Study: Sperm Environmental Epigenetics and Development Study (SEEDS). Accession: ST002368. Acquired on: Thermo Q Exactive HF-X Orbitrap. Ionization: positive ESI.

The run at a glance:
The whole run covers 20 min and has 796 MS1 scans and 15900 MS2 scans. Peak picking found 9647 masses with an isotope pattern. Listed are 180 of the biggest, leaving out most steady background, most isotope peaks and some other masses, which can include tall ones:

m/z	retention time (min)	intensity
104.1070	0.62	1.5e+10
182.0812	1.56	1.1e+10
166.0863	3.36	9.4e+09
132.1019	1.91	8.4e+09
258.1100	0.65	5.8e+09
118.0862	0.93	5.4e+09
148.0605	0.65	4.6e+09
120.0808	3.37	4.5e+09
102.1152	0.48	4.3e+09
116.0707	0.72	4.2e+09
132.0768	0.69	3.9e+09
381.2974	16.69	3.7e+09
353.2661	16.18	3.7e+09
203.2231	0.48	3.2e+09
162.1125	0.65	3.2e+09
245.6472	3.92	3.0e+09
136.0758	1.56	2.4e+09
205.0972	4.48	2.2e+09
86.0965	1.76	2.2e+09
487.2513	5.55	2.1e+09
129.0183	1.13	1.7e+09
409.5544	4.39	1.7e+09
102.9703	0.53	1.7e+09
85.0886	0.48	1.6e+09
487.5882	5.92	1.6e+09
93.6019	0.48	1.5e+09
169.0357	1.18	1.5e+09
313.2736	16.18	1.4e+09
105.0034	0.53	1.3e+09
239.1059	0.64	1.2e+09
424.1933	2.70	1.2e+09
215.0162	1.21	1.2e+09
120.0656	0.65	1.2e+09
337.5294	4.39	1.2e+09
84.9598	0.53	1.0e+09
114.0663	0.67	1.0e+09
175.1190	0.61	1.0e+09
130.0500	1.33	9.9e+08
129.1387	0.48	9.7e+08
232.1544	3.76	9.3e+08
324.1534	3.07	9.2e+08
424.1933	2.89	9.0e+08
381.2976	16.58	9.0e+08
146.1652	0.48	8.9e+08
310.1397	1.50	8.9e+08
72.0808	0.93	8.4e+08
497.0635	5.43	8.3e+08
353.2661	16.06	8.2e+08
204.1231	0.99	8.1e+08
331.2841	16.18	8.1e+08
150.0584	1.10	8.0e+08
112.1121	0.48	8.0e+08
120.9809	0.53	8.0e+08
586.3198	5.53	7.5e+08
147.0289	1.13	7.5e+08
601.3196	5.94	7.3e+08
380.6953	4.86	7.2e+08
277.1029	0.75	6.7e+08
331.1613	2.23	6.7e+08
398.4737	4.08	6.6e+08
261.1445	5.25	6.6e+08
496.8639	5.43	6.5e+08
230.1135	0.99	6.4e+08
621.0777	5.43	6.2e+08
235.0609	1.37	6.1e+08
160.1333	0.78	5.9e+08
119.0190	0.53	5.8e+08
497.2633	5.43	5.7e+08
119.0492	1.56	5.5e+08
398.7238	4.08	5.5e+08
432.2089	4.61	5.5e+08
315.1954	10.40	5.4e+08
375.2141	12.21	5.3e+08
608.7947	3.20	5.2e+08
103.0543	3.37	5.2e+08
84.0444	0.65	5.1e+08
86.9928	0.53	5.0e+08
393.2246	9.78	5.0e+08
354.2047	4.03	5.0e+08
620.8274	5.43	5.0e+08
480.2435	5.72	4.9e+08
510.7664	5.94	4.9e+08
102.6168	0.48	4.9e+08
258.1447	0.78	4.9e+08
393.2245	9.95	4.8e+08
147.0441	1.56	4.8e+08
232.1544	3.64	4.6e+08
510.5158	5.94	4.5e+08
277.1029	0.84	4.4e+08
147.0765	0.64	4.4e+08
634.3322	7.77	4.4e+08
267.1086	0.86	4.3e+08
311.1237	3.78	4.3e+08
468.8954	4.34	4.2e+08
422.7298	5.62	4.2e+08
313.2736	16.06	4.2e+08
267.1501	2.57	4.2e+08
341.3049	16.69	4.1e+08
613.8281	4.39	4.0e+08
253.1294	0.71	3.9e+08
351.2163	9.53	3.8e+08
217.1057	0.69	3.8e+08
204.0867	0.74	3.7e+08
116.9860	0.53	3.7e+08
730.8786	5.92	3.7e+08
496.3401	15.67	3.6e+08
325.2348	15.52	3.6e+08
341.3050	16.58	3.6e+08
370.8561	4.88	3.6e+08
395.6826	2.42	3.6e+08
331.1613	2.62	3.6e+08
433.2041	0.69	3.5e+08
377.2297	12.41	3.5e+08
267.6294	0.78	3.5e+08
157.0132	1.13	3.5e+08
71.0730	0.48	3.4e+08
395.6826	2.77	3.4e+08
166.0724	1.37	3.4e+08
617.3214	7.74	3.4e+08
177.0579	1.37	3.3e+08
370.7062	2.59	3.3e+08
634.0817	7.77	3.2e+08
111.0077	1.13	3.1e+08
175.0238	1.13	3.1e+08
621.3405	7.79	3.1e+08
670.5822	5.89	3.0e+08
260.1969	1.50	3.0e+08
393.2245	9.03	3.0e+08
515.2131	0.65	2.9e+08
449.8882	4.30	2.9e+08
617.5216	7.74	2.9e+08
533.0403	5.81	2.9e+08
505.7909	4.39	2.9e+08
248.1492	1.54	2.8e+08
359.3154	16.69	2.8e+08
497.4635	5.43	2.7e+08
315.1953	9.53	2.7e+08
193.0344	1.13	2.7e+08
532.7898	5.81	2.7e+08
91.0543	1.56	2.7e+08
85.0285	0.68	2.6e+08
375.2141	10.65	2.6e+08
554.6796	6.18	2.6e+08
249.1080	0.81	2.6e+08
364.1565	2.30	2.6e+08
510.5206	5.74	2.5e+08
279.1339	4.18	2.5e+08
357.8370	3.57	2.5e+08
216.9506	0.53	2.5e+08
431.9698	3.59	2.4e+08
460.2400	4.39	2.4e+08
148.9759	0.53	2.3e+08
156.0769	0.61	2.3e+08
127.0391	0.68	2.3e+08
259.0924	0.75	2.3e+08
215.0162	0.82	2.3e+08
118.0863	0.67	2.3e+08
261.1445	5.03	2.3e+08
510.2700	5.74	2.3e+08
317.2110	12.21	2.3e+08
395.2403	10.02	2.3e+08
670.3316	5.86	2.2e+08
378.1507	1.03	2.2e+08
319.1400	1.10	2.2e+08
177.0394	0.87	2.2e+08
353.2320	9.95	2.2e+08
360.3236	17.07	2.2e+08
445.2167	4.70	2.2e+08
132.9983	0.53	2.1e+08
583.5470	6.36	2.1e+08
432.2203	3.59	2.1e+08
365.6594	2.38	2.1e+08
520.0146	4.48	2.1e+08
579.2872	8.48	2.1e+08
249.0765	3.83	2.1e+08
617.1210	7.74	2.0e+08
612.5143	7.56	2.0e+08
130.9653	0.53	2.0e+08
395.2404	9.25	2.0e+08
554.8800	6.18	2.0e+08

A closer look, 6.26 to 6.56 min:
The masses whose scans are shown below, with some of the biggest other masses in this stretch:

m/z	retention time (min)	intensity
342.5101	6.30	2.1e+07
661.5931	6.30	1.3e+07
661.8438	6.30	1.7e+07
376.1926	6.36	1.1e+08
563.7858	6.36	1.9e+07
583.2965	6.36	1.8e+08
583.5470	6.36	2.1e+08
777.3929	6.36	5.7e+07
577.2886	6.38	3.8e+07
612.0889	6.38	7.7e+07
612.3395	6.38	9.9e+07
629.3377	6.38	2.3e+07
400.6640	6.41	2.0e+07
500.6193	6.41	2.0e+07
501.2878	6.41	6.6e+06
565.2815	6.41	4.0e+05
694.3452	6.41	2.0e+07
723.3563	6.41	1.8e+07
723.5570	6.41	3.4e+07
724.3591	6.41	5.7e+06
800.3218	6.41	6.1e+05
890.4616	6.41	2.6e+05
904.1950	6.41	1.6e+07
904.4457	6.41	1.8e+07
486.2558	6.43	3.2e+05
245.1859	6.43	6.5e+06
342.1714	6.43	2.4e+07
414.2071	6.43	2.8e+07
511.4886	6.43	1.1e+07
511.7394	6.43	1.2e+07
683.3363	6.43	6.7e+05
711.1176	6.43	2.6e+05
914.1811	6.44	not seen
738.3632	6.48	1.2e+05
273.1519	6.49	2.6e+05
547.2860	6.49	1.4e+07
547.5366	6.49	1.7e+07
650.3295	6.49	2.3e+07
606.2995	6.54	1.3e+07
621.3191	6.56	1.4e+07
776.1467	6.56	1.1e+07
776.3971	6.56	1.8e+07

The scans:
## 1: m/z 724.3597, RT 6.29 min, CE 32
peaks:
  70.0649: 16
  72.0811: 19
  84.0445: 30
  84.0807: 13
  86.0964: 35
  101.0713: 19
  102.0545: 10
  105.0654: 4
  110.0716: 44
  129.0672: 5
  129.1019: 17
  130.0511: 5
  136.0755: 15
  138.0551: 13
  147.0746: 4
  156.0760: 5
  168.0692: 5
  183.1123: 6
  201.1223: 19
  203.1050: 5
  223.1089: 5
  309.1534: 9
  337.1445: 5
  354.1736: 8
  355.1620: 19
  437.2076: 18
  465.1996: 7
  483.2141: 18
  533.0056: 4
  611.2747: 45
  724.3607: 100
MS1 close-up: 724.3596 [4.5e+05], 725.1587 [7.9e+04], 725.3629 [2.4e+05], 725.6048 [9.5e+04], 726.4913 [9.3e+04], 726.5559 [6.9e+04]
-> C29H51N9NaO11+; most likely C29H51N9O11 as [M+Na]+. No structure assigned.
Fragment ions:
- 724.3607: C29H51N9NaO11+ (precursor)
- 611.2747: C23H40N8NaO10+
- 354.1736: C10H24N7O7+
- 309.1534: C12H22N4NaO4+
- 183.1123: C9H15N2O2+
- 168.0692: C11H8N2+•
- 138.0551: C7H8NO2+
- 136.0755: C8H10NO+
- 130.0511: C6H7N2Na+•
- 129.1019: C6H13N2O+
- 110.0716: C5H8N3+
- 105.0654: C3H9N2O2+
- 102.0545: C4H8NO2+
- 101.0713: C4H9N2O+
- 86.0964: C5H12N+
- 84.0807: C5H10N+
- 84.0445: C4H6NO+
- 72.0811: C4H10N+
- 70.0649: C4H8N+

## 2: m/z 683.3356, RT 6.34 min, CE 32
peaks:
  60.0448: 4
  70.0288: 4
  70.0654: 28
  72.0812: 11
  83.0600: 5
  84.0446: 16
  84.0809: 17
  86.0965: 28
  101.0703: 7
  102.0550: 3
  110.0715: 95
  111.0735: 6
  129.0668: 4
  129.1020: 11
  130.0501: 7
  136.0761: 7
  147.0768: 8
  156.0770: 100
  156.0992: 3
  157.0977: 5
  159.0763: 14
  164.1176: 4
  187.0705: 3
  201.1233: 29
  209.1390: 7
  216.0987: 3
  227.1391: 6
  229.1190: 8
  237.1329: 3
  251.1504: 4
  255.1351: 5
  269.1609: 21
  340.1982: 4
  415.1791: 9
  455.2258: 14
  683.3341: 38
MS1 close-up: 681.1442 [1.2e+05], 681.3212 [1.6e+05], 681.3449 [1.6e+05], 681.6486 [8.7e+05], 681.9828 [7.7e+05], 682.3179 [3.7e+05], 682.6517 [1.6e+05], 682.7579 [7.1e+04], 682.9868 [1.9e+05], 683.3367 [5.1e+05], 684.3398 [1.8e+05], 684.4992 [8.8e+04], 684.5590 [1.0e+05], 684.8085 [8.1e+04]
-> C29H47N8O11+; most likely C29H46N8O11 as [M+H]+. No structure assigned. Likely class: Polypeptides. A better scan would help confirm this.
Fragment ions:
- 683.3341: C29H47N8O11+ (precursor)
- 455.2258: C19H31N6O7+
- 415.1791: C12H27N6O10+
- 269.1609: C12H21N4O3+
- 251.1504: C12H19N4O2+
- 227.1391: C11H19N2O3+
- 201.1233: C9H17N2O3+
- 159.0763: C6H11N2O3+
- 157.0977: C7H13N2O2+
- 156.0770: C6H10N3O2+
- 147.0768: C5H11N2O3+
- 136.0761: C8H10NO+
- 130.0501: C5H8NO3+
- 129.1020: C6H13N2O+
- 110.0715: C5H8N3+
- 101.0703: C4H9N2O+
- 86.0965: C5H12N+
- 84.0809: C5H10N+
- 84.0446: C4H6NO+
- 83.0600: C4H7N2+
- 72.0812: C4H10N+
- 70.0654: C4H8N+
- 70.0288: C3H4NO+

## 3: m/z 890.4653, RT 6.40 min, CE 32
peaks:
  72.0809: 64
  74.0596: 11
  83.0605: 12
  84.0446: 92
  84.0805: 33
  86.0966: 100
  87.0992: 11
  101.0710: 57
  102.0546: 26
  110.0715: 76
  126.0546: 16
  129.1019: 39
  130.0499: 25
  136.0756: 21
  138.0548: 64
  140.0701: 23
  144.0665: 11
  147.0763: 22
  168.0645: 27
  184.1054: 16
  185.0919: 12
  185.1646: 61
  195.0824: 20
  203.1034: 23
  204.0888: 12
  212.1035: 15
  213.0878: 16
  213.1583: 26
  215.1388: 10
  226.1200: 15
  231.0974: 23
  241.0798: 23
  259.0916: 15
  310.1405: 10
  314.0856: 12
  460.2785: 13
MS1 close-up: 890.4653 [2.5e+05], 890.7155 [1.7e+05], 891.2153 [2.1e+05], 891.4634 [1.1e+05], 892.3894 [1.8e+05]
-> By mass alone: 147.0763 C5H11N2O3+, 138.0548 C7H8NO2+, 136.0756 C8H10NO+, 130.0499 C5H8NO3+, 110.0715 C5H8N3+, 102.0546 C4H8NO2+, 101.0710 C4H9N2O+, 86.0966 C5H12N+, 84.0805 C5H10N+, 84.0446 C4H6NO+, 83.0605 C4H7N2+, 74.0596 C3H8NO+, 72.0809 C4H10N+. No formula scored well. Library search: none.

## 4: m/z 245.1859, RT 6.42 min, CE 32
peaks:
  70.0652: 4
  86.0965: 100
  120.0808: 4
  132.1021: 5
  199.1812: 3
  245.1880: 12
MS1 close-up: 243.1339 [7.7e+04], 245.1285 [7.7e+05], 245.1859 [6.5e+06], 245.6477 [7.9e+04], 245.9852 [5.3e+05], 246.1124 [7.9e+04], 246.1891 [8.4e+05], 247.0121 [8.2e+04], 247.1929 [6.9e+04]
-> [M+H]+ of C12H24N2O3; a weak lead is H-Leu-Ile-OH, CCC(C)C(NC(=O)C(N)CC(C)C)C(=O)O or something close to it. Likely class: Carboxylic acids and derivatives.
Fragment ions:
- 245.1880: C12H25N2O3+ (precursor)
- 132.1021: C6H14NO2+
- 120.0808: C8H10N+
- 86.0965: C5H12N+

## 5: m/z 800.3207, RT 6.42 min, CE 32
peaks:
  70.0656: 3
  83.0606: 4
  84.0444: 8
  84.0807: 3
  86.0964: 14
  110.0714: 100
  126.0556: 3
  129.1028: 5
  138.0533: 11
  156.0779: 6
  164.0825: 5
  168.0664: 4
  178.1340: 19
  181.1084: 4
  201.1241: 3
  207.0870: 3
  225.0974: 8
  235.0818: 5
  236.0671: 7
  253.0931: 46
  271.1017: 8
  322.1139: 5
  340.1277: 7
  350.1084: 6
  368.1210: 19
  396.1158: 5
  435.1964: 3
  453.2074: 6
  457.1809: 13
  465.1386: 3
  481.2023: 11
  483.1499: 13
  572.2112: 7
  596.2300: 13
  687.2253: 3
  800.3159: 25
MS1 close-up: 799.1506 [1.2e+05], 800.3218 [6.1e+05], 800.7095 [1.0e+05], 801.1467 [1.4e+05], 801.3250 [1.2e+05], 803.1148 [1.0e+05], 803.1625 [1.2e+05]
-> By mass alone: 129.1028 C6H13N2O+, 110.0714 C5H8N3+, 86.0964 C5H12N+, 84.0444 C4H6NO+. No formula scored well. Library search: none.

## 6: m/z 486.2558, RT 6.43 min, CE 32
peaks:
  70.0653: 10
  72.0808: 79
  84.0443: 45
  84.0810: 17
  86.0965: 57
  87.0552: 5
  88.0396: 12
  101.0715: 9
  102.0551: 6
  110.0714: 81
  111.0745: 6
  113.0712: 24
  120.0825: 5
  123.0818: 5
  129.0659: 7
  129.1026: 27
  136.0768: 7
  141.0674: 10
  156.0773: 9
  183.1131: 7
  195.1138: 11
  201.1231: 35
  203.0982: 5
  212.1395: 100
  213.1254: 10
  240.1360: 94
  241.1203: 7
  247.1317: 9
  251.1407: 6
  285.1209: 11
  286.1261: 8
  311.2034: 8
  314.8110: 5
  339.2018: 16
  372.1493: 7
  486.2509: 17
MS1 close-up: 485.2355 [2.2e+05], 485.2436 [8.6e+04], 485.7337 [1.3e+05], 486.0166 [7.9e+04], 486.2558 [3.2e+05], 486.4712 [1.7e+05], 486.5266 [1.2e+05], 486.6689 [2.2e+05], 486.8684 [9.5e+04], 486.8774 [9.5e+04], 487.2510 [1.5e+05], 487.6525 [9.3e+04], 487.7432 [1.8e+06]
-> Ion formula probably C21H36N5O8+. This spectrum alone may not be enough to confirm it. The spectrum may be mixed.
Fragment ions:
- 486.2509: C21H36N5O8+ (precursor)
- 285.1209: C13H19NO6+•
- 240.1360: C13H20O4+•
- 213.1254: C13H15N3+•
- 212.1395: C10H18N3O2+
- 201.1231: C9H17N2O3+
- 195.1138: C10H15N2O2+
- 183.1131: C9H15N2O2+
- 156.0773: C6H10N3O2+
- 136.0768: C8H10NO+
- 129.1026: C6H13N2O+
- 129.0659: C5H9N2O2+
- 113.0712: C5H9N2O+
- 110.0714: C5H8N3+
- 102.0551: C4H8NO2+
- 101.0715: C4H9N2O+
- 88.0396: C3H6NO2+
- 87.0552: C3H7N2O+
- 86.0965: C5H12N+
- 84.0810: C5H10N+
- 84.0443: C4H6NO+
- 72.0808: C4H10N+
- 70.0653: C4H8N+

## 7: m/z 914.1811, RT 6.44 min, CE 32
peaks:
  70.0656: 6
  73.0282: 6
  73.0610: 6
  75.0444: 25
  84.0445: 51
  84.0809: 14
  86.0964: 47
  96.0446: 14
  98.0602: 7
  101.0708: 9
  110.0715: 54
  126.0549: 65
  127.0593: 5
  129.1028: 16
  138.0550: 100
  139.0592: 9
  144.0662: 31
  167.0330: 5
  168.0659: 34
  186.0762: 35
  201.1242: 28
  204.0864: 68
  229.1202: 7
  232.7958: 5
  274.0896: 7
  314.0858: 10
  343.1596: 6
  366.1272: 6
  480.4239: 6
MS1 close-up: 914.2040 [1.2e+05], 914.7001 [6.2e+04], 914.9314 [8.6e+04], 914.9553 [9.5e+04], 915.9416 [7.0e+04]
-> By mass alone: 168.0659 C8H10NO3+, 144.0662 C6H10NO3+, 138.0550 C7H8NO2+, 129.1028 C6H13N2O+, 126.0549 C6H8NO2+, 110.0715 C5H8N3+, 101.0708 C4H9N2O+, 98.0602 C5H8NO+, 96.0446 C5H6NO+, 86.0964 C5H12N+, 84.0809 C5H10N+, 84.0445 C4H6NO+, 75.0444 C3H7O2+, 73.0282 C3H5O2+, 70.0656 C4H8N+. No formula scored well. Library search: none.

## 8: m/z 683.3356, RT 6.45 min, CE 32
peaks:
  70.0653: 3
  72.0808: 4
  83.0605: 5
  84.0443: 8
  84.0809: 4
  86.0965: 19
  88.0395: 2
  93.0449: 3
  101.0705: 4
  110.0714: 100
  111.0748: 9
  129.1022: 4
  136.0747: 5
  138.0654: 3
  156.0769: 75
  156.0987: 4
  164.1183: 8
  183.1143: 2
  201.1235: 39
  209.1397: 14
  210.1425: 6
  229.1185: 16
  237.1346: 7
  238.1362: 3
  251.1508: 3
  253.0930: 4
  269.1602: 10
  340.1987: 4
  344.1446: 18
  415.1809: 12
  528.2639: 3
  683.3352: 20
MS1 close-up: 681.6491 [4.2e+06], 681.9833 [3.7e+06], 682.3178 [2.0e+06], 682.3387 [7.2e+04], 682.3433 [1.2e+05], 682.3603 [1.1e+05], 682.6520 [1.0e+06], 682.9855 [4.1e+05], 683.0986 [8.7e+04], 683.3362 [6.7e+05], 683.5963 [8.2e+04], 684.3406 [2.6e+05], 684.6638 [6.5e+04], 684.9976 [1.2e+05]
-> C29H47N8O11+; most likely C29H46N8O11 as [M+H]+. No structure assigned. Likely class: Polypeptides. A better scan would help confirm this. The spectrum may be mixed.
Fragment ions:
- 683.3352: C29H47N8O11+ (precursor)
- 237.1346: C11H17N4O2+
- 229.1185: C10H17N2O4+
- 209.1397: C10H17N4O+
- 201.1235: C9H17N2O3+
- 164.1183: C9H14N3+
- 156.0769: C6H10N3O2+
- 129.1022: C6H13N2O+
- 110.0714: C5H8N3+
- 101.0705: C4H9N2O+
- 86.0965: C5H12N+
- 84.0809: C5H10N+
- 84.0443: C4H6NO+
- 83.0605: C4H7N2+
- 72.0808: C4H10N+

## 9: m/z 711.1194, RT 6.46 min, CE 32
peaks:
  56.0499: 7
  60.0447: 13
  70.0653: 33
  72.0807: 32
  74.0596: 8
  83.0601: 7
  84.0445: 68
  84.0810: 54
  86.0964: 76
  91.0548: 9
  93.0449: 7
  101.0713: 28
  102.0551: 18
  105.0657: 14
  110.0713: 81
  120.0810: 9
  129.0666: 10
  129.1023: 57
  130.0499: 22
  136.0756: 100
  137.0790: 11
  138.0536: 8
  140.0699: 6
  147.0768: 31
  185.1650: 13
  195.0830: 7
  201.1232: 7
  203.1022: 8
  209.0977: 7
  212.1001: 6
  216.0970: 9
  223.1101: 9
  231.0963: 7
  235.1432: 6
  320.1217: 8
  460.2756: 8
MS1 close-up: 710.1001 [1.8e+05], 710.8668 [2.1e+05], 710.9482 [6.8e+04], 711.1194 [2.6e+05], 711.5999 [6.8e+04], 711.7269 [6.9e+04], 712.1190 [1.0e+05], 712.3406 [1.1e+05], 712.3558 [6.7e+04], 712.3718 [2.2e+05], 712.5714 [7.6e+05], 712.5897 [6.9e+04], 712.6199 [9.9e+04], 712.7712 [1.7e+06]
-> By mass alone: 147.0768 C5H11N2O3+, 136.0756 C8H10NO+, 130.0499 C5H8NO3+, 129.1023 C6H13N2O+, 129.0666 C5H9N2O2+, 120.0810 C8H10N+, 110.0713 C5H8N3+, 105.0657 C3H9N2O2+, 102.0551 C4H8NO2+, 101.0713 C4H9N2O+, 93.0449 C5H5N2+, 91.0548 C7H7+, 86.0964 C5H12N+, 84.0810 C5H10N+, 84.0445 C4H6NO+, 83.0601 C4H7N2+, 74.0596 C3H8NO+, 72.0807 C4H10N+, 70.0653 C4H8N+, 60.0447 C2H6NO+, 56.0499 C3H6N+. No formula scored well. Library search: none. The spectrum may be mixed.

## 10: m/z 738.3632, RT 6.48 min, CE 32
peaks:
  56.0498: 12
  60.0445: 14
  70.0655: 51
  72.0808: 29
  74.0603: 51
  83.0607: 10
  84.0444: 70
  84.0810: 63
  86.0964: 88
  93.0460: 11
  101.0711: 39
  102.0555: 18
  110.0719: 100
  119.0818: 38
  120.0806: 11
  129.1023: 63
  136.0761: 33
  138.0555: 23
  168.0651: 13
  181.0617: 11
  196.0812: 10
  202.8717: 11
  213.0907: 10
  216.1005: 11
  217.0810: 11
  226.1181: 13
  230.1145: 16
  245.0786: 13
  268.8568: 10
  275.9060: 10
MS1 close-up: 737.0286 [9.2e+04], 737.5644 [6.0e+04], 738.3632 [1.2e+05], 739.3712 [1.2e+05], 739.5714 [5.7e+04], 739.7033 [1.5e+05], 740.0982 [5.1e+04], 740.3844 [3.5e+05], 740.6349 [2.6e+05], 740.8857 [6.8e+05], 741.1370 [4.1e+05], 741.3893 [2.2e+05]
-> By mass alone: 138.0555 C7H8NO2+, 136.0761 C8H10NO+, 129.1023 C6H13N2O+, 120.0806 C8H10N+, 119.0818 C4H11N2O2+, 102.0555 C4H8NO2+, 101.0711 C4H9N2O+, 86.0964 C5H12N+, 84.0810 C5H10N+, 84.0444 C4H6NO+, 83.0607 C4H7N2+, 74.0603 C3H8NO+, 72.0808 C4H10N+, 70.0655 C4H8N+, 60.0445 C2H6NO+, 56.0498 C3H6N+. No formula scored well. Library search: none.

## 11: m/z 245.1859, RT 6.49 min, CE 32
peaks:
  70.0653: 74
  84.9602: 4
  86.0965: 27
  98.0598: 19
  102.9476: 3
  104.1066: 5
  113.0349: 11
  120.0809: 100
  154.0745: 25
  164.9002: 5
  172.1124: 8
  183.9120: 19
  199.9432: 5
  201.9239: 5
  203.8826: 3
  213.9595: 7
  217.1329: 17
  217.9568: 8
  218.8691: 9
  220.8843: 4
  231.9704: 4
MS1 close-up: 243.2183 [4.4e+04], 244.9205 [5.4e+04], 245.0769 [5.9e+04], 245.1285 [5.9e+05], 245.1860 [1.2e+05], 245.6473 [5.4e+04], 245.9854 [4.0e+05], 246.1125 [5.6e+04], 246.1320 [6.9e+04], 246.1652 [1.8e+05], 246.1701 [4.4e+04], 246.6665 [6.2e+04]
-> Ion formula probably C12H25N2O3+. A better scan would help confirm this. The spectrum may be mixed.
Fragment ions:
- 120.0809: C8H10N+
- 113.0349: C4H5N2O2+
- 104.1066: C5H14NO+
- 98.0598: C5H8NO+
- 86.0965: C5H12N+
- 70.0653: C4H8N+

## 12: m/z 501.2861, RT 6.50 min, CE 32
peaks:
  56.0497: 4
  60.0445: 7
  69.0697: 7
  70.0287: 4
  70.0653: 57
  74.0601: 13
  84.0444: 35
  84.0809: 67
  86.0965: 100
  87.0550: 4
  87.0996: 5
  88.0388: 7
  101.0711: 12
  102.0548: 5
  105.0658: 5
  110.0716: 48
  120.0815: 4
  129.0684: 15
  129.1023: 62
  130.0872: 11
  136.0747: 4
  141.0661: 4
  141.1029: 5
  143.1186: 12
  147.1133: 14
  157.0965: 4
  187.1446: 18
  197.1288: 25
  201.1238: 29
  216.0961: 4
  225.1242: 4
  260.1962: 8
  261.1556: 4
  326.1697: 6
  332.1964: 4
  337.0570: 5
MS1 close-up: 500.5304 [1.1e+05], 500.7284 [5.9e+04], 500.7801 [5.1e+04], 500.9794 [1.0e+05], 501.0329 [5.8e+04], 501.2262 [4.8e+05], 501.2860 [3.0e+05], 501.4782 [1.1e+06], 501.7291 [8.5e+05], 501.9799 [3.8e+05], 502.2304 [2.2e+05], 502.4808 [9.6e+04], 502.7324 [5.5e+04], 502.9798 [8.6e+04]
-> By mass alone: 147.1133 C6H15N2O2+, 143.1186 C7H15N2O+, 129.1023 C6H13N2O+, 110.0716 C5H8N3+, 101.0711 C4H9N2O+, 88.0388 C3H6NO2+, 86.0965 C5H12N+, 84.0809 C5H10N+, 84.0444 C4H6NO+, 74.0601 C3H8NO+, 70.0653 C4H8N+, 69.0697 C5H9+, 60.0445 C2H6NO+. Candidate ion formulas, none certain: C30H37N4O3+, score 0.27. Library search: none. The spectrum may be mixed.

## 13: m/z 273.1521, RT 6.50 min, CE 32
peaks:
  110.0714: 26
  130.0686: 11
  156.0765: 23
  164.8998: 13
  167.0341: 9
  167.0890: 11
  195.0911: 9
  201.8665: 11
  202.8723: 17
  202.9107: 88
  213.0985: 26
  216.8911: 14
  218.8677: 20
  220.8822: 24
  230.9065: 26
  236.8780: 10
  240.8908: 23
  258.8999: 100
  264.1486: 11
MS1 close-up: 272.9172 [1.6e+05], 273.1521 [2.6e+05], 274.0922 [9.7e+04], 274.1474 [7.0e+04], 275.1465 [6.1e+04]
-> No formula scored well. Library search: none.

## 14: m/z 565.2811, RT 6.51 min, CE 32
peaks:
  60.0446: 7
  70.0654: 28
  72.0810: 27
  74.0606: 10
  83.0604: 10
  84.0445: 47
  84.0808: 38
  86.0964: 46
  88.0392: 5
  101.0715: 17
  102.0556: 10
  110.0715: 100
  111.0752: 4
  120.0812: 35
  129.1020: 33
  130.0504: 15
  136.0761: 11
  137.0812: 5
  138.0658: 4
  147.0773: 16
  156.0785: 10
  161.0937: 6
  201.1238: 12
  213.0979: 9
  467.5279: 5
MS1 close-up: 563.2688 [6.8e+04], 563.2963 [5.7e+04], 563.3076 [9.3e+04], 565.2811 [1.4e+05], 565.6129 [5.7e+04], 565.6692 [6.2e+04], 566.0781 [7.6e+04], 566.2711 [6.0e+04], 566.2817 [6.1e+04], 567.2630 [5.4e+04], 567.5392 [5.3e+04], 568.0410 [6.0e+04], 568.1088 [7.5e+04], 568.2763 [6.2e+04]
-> By mass alone: 136.0761 C8H10NO+, 130.0504 C5H8NO3+, 129.1020 C6H13N2O+, 120.0812 C8H10N+, 110.0715 C5H8N3+, 102.0556 C4H8NO2+, 101.0715 C4H9N2O+, 88.0392 C3H6NO2+, 86.0964 C5H12N+, 84.0808 C5H10N+, 84.0445 C4H6NO+, 83.0604 C4H7N2+, 74.0606 C3H8NO+, 72.0810 C4H10N+, 70.0654 C4H8N+, 60.0446 C2H6NO+. Candidate ion formulas, none certain: C34H37N4O4+, score 0.22. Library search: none.

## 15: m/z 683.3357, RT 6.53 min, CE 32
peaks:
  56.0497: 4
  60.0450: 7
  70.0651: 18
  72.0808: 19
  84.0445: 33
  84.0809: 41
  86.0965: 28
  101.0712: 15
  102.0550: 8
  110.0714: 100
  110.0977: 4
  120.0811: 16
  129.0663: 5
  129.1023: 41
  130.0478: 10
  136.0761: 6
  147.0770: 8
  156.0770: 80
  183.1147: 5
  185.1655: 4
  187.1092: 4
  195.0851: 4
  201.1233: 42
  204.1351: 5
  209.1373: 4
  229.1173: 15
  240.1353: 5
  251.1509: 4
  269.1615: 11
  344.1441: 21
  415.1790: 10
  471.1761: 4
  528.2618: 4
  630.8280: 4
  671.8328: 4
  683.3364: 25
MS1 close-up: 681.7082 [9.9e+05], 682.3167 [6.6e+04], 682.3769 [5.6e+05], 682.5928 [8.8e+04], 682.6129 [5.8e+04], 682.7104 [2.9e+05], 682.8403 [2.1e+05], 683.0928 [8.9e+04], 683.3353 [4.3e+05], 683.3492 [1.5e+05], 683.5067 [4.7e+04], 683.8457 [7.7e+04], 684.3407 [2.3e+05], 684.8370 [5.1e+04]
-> C29H47N8O11+; most likely C29H46N8O11 as [M+H]+. No structure assigned. Likely class: Polypeptides. A better scan would help confirm this. The spectrum may be mixed.
Fragment ions:
- 683.3364: C29H47N8O11+ (precursor)
- 415.1790: C12H27N6O10+
- 269.1615: C12H21N4O3+
- 240.1353: C11H18N3O3+
- 229.1173: C8H15N5O3+•
- 204.1351: C8H18N3O3+
- 201.1233: C9H17N2O3+
- 156.0770: C6H10N3O2+
- 147.0770: C5H11N2O3+
- 136.0761: C8H10NO+
- 129.1023: C6H13N2O+
- 129.0663: C5H9N2O2+
- 120.0811: C8H10N+
- 110.0714: C5H8N3+
- 102.0550: C4H8NO2+
- 101.0712: C4H9N2O+
- 86.0965: C5H12N+
- 84.0809: C5H10N+
- 84.0445: C4H6NO+
- 72.0808: C4H10N+
- 70.0651: C4H8N+
- 60.0450: C2H6NO+

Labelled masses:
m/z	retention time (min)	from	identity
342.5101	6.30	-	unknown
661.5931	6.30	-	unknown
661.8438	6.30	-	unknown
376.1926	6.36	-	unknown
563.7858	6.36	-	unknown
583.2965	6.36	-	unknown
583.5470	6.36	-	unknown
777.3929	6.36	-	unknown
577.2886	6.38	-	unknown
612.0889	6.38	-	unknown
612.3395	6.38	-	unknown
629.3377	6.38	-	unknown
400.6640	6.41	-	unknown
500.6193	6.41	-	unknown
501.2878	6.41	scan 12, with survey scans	probably an isotope peak of 500.6193
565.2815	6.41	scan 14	unknown
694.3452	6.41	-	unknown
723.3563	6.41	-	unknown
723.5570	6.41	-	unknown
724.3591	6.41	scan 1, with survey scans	probably an isotope peak of 723.3563, and not the ion that its scan alone suggests
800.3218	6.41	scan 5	unknown
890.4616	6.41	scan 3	unknown
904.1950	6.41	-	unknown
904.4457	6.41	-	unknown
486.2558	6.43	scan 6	tentatively C21H36N5O8+ (the spectrum may be mixed)
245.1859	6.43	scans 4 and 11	tentatively H-Leu-Ile-OH or an isomer, C12H24N2O3 [M+H]+
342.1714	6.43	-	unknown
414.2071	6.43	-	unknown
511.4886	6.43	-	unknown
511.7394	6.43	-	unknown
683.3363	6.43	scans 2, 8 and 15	probably C29H46N8O11 [M+H]+
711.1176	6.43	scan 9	unknown
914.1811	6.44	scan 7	unknown
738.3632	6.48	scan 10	unknown
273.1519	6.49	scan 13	unknown
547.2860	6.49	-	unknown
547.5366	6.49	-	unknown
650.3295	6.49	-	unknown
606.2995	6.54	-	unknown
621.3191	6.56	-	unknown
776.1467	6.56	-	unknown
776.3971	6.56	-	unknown